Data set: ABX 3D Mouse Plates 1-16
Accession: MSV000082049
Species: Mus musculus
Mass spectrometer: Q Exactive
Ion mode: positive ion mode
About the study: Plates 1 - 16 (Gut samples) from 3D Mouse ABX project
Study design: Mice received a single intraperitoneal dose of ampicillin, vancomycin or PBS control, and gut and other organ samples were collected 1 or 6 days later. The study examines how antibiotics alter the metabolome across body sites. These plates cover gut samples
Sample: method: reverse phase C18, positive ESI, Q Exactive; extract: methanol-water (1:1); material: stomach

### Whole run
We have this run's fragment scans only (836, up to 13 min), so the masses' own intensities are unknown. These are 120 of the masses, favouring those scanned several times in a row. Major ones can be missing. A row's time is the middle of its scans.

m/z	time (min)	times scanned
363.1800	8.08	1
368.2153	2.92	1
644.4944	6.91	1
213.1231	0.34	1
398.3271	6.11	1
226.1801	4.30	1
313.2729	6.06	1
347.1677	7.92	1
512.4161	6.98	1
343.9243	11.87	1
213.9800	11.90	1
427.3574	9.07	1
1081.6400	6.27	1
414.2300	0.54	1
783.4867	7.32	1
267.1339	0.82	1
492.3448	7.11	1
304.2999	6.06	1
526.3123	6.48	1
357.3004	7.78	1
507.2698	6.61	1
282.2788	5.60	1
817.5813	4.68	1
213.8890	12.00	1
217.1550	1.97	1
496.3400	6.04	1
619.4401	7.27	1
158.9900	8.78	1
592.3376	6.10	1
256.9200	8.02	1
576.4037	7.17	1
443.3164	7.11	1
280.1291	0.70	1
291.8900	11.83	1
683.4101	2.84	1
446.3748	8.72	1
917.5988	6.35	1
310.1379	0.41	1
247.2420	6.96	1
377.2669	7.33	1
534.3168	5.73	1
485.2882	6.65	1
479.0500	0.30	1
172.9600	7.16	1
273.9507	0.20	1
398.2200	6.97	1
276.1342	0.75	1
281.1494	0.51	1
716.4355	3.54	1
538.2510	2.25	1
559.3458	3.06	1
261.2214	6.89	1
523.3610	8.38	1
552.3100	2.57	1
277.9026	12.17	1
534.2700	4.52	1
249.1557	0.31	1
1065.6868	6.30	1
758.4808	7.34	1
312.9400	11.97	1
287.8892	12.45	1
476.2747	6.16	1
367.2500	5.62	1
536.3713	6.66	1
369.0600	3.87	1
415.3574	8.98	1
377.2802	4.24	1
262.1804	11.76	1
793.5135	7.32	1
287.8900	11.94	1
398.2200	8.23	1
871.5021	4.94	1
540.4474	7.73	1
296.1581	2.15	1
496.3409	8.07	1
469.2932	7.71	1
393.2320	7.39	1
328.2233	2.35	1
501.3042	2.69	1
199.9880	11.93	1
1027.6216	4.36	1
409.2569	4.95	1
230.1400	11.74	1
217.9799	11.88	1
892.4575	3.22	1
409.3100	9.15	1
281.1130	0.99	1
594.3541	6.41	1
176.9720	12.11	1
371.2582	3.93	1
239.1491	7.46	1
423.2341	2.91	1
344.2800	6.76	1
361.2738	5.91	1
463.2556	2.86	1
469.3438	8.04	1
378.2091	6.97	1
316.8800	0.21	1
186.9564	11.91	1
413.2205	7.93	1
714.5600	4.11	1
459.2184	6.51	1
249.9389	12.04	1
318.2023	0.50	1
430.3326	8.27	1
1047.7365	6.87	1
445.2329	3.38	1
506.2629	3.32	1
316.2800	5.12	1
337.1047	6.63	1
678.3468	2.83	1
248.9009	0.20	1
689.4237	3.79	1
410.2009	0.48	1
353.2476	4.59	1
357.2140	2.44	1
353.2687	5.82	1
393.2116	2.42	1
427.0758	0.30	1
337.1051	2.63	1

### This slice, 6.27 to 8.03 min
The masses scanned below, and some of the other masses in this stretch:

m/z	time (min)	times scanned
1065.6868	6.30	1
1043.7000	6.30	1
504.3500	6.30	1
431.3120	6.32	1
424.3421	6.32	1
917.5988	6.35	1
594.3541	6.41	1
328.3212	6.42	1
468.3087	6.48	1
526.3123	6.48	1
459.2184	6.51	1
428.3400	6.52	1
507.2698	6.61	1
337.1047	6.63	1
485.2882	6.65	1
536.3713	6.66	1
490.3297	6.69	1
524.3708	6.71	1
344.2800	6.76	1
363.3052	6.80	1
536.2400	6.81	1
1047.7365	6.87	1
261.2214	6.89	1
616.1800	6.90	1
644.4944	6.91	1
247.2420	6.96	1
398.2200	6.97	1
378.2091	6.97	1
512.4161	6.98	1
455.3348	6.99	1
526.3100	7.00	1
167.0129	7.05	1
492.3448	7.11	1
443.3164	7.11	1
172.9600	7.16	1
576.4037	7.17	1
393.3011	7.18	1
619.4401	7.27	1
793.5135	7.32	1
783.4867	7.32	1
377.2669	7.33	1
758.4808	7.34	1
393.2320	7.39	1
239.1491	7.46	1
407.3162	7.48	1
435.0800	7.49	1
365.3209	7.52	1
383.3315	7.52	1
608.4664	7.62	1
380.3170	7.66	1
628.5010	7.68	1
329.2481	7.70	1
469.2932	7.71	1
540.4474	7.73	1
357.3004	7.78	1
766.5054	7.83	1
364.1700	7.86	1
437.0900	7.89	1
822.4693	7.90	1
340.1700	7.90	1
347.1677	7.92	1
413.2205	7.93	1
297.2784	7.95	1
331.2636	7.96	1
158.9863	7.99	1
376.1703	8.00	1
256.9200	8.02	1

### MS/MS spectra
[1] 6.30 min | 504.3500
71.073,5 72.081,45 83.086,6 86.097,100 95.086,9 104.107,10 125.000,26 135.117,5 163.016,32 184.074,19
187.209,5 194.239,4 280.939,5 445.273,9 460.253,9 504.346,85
Low-mass fragments fit 104.107 C5H14NO+, 95.086 C7H11+, 86.097 C5H12N+, 83.086 C6H11+, 72.081 C4H10N+. Tentative formulas, best first: C24H51NNaO8+ 0.10. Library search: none.

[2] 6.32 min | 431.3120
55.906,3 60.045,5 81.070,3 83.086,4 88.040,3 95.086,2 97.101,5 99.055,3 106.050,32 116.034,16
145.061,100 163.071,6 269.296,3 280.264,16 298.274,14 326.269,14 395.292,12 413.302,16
Ion C22H43N2O6+, likely [M+H]+ of C22H42N2O6; structure open. Class: Carboxylic acids and derivatives.
Peak formulas, by exact mass: m/z 413.302 C22H41N2O5+ (loss of H2O); m/z 395.292 C22H39N2O4+ (loss of 2 H2O); m/z 326.269 C19H36NO3+; m/z 298.274 C18H36NO2+; m/z 280.264 C18H34NO+; m/z 163.071 C5H11N2O4+; m/z 145.061 C5H9N2O3+; m/z 116.034 C4H6NO3+; m/z 106.050 C3H8NO3+; m/z 97.101 C7H13+; m/z 83.086 C6H11+; m/z 60.045 C2H6NO+

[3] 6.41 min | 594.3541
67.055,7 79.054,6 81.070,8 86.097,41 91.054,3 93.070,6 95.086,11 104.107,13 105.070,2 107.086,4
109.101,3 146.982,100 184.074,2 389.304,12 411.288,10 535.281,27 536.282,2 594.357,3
Lipid LPC 22:4 (C30H54NO7P, [M+Na]+); chains and positions are not fixed.
Peak formulas, by exact mass: m/z 594.357 precursor; m/z 535.281 C27H45NaO7P+ (loss of C3H9N); m/z 146.982 C2H5NaO4P+; m/z 104.107 C5H14NO+; m/z 95.086 C7H11+; m/z 93.070 C7H9+; m/z 86.097 C5H12N+; m/z 81.070 C6H9+; m/z 79.054 C6H7+; m/z 67.055 C5H7+

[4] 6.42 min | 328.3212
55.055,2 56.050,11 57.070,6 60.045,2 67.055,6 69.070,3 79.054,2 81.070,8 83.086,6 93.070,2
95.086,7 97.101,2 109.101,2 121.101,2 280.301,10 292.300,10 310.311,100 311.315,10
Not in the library, but it fragments like SPB 17:1;O2 offset by +42.0470 = +C3H6. Likely C20H41NO2, observed as [M+H]+. The scaffold is a hypothesis.
Peak formulas, by exact mass: m/z 310.311 C20H40NO+ (loss of H2O); m/z 292.300 C20H38N+ (loss of 2 H2O); m/z 280.301 C19H38N+ (loss of CH4O2); m/z 121.101 C9H13+; m/z 109.101 C8H13+; m/z 97.101 C7H13+; m/z 95.086 C7H11+; m/z 93.070 C7H9+; m/z 83.086 C6H11+; m/z 81.070 C6H9+; m/z 79.054 C6H7+; m/z 69.070 C5H9+; m/z 67.055 C5H7+; m/z 60.045 C2H6NO+; m/z 57.070 C4H9+; m/z 56.050 C3H6N+; m/z 55.055 C4H7+

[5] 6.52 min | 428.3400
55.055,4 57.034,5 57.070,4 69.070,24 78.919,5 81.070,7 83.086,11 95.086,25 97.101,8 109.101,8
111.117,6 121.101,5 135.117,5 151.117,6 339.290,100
Low-mass fragments fit 121.101 C9H13+, 111.117 C8H15+, 109.101 C8H13+, 97.101 C7H13+, 95.086 C7H11+, 83.086 C6H11+, 81.070 C6H9+, 69.070 C5H9+. Formula: undetermined. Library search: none.

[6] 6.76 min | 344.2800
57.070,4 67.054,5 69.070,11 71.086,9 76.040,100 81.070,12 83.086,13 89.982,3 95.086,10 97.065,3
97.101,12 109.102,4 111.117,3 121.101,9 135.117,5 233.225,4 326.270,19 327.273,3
Ion formula C19H38NO4+; adduct and structure open. Class: Carboxylic acids and derivatives.
Peak formulas, by exact mass: m/z 326.270 C19H36NO3+ (loss of H2O); m/z 135.117 C10H15+; m/z 121.101 C9H13+; m/z 109.102 C8H13+; m/z 97.101 C7H13+; m/z 95.086 C7H11+; m/z 83.086 C6H11+; m/z 81.070 C6H9+; m/z 76.040 C2H6NO2+; m/z 71.086 C5H11+; m/z 69.070 C5H9+; m/z 67.054 C5H7+

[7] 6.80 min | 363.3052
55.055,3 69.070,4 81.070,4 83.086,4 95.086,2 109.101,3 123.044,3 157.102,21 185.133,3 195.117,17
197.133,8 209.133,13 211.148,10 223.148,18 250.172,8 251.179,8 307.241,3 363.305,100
Ion formula C27H39+; adduct and structure open.
Peak formulas, by exact mass: m/z 363.305 precursor; m/z 307.241 C23H31+ (loss of C4H8); m/z 250.172 C19H22+•; m/z 223.148 C17H19+; m/z 211.148 C16H19+; m/z 209.133 C16H17+; m/z 197.133 C15H17+; m/z 195.117 C15H15+; m/z 185.133 C14H17+; m/z 157.102 C12H13+; m/z 109.101 C8H13+; m/z 95.086 C7H11+; m/z 83.086 C6H11+; m/z 81.070 C6H9+; m/z 69.070 C5H9+; m/z 55.055 C4H7+

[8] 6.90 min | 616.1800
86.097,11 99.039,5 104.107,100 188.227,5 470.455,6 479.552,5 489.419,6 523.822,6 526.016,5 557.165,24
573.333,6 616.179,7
Low-mass fragments fit 104.107 C5H14NO+, 86.097 C5H12N+. Formula: undetermined. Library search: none.

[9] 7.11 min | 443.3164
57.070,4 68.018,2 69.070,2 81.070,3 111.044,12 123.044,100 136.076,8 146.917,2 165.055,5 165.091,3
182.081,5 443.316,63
Ion C28H43O4+, likely [M+H]+ of C28H42O4; structure open. Class: Phenols.
Peak formulas, by exact mass: m/z 443.316 precursor; m/z 165.055 C9H9O3+; m/z 123.044 C7H7O2+; m/z 111.044 C6H7O2+; m/z 57.070 C4H9+
Chance of each structure for C28H42O4 [M+H]+: 14% 5-[16-(3,5-dihydroxyphenyl)hexadecyl]benzene-1,3-diol, Oc1cc(O)cc(CCCCCCCCCCCCCCCCc2cc(O)cc(O)c2)c1 (in silico); 86% none of these

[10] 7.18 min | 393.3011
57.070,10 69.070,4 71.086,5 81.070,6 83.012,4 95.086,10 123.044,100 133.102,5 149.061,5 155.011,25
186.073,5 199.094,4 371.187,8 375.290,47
Ion C24H41O4+, likely [M+H]+ of C24H40O4; structure open.
Peak formulas, by exact mass: m/z 375.290 C24H39O3+ (loss of H2O); m/z 149.061 C9H9O2+; m/z 133.102 C10H13+; m/z 123.044 C7H7O2+; m/z 95.086 C7H11+; m/z 81.070 C6H9+; m/z 71.086 C5H11+; m/z 57.070 C4H9+
Chance of each structure for C24H40O4 [M+H]+: 7% O=C(O)CCCCCCCCCCCCCCCCCc1cc(O)cc(O)c1 (in silico); 6% Dihydromerulinic acid A, CCCCCCCCCCCCCCCCCc1cc(O)cc(O)c1C(=O)O; 3% 18-(2,6-dihydroxyphenyl)octadecanoic acid, O=C(O)CCCCCCCCCCCCCCCCCc1c(O)cccc1O; 84% none of these

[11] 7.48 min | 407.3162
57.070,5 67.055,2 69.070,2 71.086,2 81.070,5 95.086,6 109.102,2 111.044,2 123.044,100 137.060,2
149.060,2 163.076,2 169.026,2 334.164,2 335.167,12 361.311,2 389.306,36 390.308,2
Ion C25H43O4+, likely [M+H]+ of C25H42O4; structure open.
Peak formulas, by exact mass: m/z 389.306 C25H41O3+ (loss of H2O); m/z 123.044 C7H7O2+; m/z 95.086 C7H11+; m/z 81.070 C6H9+; m/z 57.070 C4H9+
Chance of each structure for C25H42O4 [M+H]+: 11% O=C(O)CCCCCCCCCCCCCCCCCCc1cc(O)cc(O)c1 (in silico); 89% none of these

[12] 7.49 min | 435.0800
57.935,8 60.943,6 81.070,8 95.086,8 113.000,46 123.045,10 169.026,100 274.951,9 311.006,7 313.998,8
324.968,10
Low-mass fragments fit 123.045 C7H7O2+, 95.086 C7H11+, 81.070 C6H9+. Formula: undetermined. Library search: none.

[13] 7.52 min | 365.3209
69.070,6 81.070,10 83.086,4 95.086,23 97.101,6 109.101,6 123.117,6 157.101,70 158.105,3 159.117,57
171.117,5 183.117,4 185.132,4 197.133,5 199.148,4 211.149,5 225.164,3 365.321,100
Tentative composition C27H41+.
Peak formulas, by exact mass: m/z 365.321 precursor; m/z 225.164 C17H21+; m/z 211.149 C16H19+; m/z 199.148 C15H19+; m/z 197.133 C15H17+; m/z 185.132 C14H17+; m/z 183.117 C14H15+; m/z 171.117 C13H15+; m/z 159.117 C12H15+; m/z 157.101 C12H13+; m/z 123.117 C9H15+; m/z 109.101 C8H13+; m/z 97.101 C7H13+; m/z 95.086 C7H11+; m/z 83.086 C6H11+; m/z 81.070 C6H9+; m/z 69.070 C5H9+

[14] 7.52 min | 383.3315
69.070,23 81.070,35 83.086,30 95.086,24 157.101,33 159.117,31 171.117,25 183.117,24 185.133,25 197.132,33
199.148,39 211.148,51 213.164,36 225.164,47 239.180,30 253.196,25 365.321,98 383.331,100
Ion formula C27H43O+; adduct and structure open. Class: Steroids and steroid derivatives.
Peak formulas, by exact mass: m/z 383.331 precursor; m/z 365.321 C27H41+ (loss of H2O); m/z 253.196 C19H25+; m/z 239.180 C18H23+; m/z 225.164 C17H21+; m/z 213.164 C16H21+; m/z 211.148 C16H19+; m/z 199.148 C15H19+; m/z 197.132 C15H17+; m/z 185.133 C14H17+; m/z 183.117 C14H15+; m/z 171.117 C13H15+; m/z 159.117 C12H15+; m/z 157.101 C12H13+; m/z 95.086 C7H11+; m/z 83.086 C6H11+; m/z 81.070 C6H9+; m/z 69.070 C5H9+

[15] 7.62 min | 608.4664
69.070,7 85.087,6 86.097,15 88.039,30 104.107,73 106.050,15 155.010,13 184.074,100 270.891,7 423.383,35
lysophosphatidylcholine; LPC 24:0; C32H66NO7P; [M+H]+.
Peak formulas, by exact mass: m/z 423.383 C27H51O3+; m/z 184.074 C5H15NO4P+; m/z 155.010 C3H8O5P+; m/z 106.050 C3H8NO3+; m/z 104.107 C5H14NO+; m/z 88.039 C3H6NO2+; m/z 86.097 C5H12N+; m/z 69.070 C5H9+

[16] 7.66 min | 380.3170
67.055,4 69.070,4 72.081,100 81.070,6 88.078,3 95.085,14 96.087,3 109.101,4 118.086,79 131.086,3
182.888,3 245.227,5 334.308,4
Ion C23H42NO3+, likely [M+H]+ of C23H41NO3; structure open. Class: Carboxylic acids and derivatives.
Peak formulas, by exact mass: m/z 245.227 C18H29+; m/z 118.086 C5H12NO2+; m/z 95.085 C7H11+; m/z 81.070 C6H9+; m/z 72.081 C4H10N+; m/z 67.055 C5H7+

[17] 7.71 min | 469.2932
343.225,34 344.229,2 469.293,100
Tentative composition C27H42NaO5+.
Peak formulas, by exact mass: m/z 469.293 precursor; m/z 343.225 C20H32NaO3+

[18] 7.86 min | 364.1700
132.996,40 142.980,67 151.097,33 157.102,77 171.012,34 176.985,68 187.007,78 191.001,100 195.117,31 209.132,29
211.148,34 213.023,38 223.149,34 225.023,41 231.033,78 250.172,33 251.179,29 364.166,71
Low-mass fragments fit 157.102 C12H13+. Formula: undetermined. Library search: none.

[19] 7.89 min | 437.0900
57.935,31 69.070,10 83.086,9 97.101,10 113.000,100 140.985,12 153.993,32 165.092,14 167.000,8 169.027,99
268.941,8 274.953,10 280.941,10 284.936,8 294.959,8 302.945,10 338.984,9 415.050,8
Low-mass fragments fit 165.092 C10H13O2+, 97.101 C7H13+, 83.086 C6H11+, 69.070 C5H9+. Formula: undetermined. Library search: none.

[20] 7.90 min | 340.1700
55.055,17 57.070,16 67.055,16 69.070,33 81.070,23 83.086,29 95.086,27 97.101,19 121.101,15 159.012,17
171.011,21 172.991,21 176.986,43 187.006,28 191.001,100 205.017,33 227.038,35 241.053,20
Low-mass fragments fit 121.101 C9H13+, 97.101 C7H13+, 95.086 C7H11+, 83.086 C6H11+, 81.070 C6H9+, 69.070 C5H9+, 67.055 C5H7+, 57.070 C4H9+, 55.055 C4H7+. Formula: undetermined. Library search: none.

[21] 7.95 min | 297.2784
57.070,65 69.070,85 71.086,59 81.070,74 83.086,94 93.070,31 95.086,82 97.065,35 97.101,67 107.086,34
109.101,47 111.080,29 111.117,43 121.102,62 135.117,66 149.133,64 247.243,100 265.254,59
A weak lead: FA 18:1 methyl ester, C19H36O2, [M+H]+.
Peak formulas, by exact mass: m/z 265.254 C18H33O+ (loss of CH4O); m/z 247.243 C18H31+; m/z 149.133 C11H17+; m/z 135.117 C10H15+; m/z 121.102 C9H13+; m/z 111.117 C8H15+; m/z 111.080 C7H11O+; m/z 109.101 C8H13+; m/z 107.086 C8H11+; m/z 97.101 C7H13+; m/z 97.065 C6H9O+; m/z 95.086 C7H11+; m/z 93.070 C7H9+; m/z 83.086 C6H11+; m/z 81.070 C6H9+; m/z 71.086 C5H11+; m/z 69.070 C5H9+; m/z 57.070 C4H9+

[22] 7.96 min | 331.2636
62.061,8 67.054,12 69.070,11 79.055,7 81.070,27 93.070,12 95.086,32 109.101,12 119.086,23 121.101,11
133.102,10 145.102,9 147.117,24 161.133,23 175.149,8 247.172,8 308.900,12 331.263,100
A weak lead: FA 22:4;O, C22H36O3, [M+H-H2O]+.
Peak formulas, by exact mass: m/z 331.263 precursor; m/z 175.149 C13H19+; m/z 161.133 C12H17+; m/z 147.117 C11H15+; m/z 145.102 C11H13+; m/z 133.102 C10H13+; m/z 121.101 C9H13+; m/z 119.086 C9H11+; m/z 109.101 C8H13+; m/z 95.086 C7H11+; m/z 93.070 C7H9+; m/z 81.070 C6H9+; m/z 79.055 C6H7+; m/z 69.070 C5H9+; m/z 67.054 C5H7+

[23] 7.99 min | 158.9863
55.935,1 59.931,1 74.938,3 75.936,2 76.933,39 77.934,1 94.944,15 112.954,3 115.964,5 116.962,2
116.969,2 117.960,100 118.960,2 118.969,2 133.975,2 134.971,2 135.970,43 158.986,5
Reads as inorganic or metal-containing ion.

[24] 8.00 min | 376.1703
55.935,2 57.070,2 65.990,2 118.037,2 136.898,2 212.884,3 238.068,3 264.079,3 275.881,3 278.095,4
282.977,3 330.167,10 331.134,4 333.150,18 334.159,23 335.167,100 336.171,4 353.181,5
Precursor loses C2H2O to 334.159. Tentative formulas, best first: C19H26N3O3S+ 0.11. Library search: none.

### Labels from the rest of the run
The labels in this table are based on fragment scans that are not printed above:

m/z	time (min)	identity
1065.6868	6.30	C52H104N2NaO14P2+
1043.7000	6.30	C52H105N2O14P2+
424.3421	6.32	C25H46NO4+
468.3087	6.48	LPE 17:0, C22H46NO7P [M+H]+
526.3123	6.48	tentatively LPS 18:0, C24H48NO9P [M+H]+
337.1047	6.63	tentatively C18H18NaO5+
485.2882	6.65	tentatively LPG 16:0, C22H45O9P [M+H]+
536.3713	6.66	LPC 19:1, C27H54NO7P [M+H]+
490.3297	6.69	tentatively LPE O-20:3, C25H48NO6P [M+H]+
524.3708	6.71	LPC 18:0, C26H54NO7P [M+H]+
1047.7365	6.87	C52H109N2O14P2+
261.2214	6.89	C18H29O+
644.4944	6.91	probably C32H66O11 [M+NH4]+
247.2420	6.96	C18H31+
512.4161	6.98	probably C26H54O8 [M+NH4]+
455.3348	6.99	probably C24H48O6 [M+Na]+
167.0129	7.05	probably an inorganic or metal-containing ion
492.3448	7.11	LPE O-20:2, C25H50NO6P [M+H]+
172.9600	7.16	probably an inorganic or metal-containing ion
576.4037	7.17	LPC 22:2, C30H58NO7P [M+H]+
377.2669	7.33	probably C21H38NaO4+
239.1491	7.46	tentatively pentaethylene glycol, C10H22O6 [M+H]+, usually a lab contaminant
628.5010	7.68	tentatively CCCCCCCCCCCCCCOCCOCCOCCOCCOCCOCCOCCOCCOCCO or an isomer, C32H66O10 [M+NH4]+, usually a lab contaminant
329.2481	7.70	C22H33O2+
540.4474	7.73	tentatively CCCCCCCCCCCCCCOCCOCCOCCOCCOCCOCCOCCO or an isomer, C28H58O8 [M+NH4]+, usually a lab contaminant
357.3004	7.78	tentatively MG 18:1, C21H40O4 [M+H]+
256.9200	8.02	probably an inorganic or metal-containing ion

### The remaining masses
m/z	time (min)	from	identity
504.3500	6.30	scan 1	no label
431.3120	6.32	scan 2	probably C22H42N2O6 [M+H]+
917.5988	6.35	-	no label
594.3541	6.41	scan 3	LPC 22:4, C30H54NO7P [M+Na]+
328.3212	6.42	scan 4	probably C20H41NO2 [M+H]+
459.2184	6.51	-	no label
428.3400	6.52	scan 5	no label
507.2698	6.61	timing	probably [M+Na]+ of the molecule that gives 485.2882 (tentatively LPG 16:0)
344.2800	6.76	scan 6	C19H38NO4+
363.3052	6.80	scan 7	C27H39+
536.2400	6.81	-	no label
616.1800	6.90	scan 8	no label
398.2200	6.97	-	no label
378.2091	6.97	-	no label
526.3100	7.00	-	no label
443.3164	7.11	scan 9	probably C28H42O4 [M+H]+
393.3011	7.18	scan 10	probably C24H40O4 [M+H]+
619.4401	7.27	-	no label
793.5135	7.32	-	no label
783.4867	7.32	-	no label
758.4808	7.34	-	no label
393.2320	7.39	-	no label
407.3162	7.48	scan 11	probably C25H42O4 [M+H]+
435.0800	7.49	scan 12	no label
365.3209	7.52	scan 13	tentatively C27H41+
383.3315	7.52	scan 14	C27H43O+
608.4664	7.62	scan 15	LPC 24:0, C32H66NO7P [M+H]+
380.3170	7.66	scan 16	probably C23H41NO3 [M+H]+
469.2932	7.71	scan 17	tentatively C27H42NaO5+
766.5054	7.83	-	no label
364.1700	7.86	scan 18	no label
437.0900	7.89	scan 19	no label
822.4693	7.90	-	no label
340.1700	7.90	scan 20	no label
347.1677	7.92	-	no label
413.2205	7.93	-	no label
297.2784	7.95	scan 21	tentatively FA 18:1 methyl ester, C19H36O2 [M+H]+
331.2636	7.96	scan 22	tentatively FA 22:4;O, C22H36O3 [M+H-H2O]+
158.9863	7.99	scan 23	probably an inorganic or metal-containing ion
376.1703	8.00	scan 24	no label

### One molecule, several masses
- At 6.65 min, 2 masses probably come from one molecule, tentatively LPG 16:0 (C22H45O9P): 485.2882 [M+H]+ and 507.2698 [M+Na]+.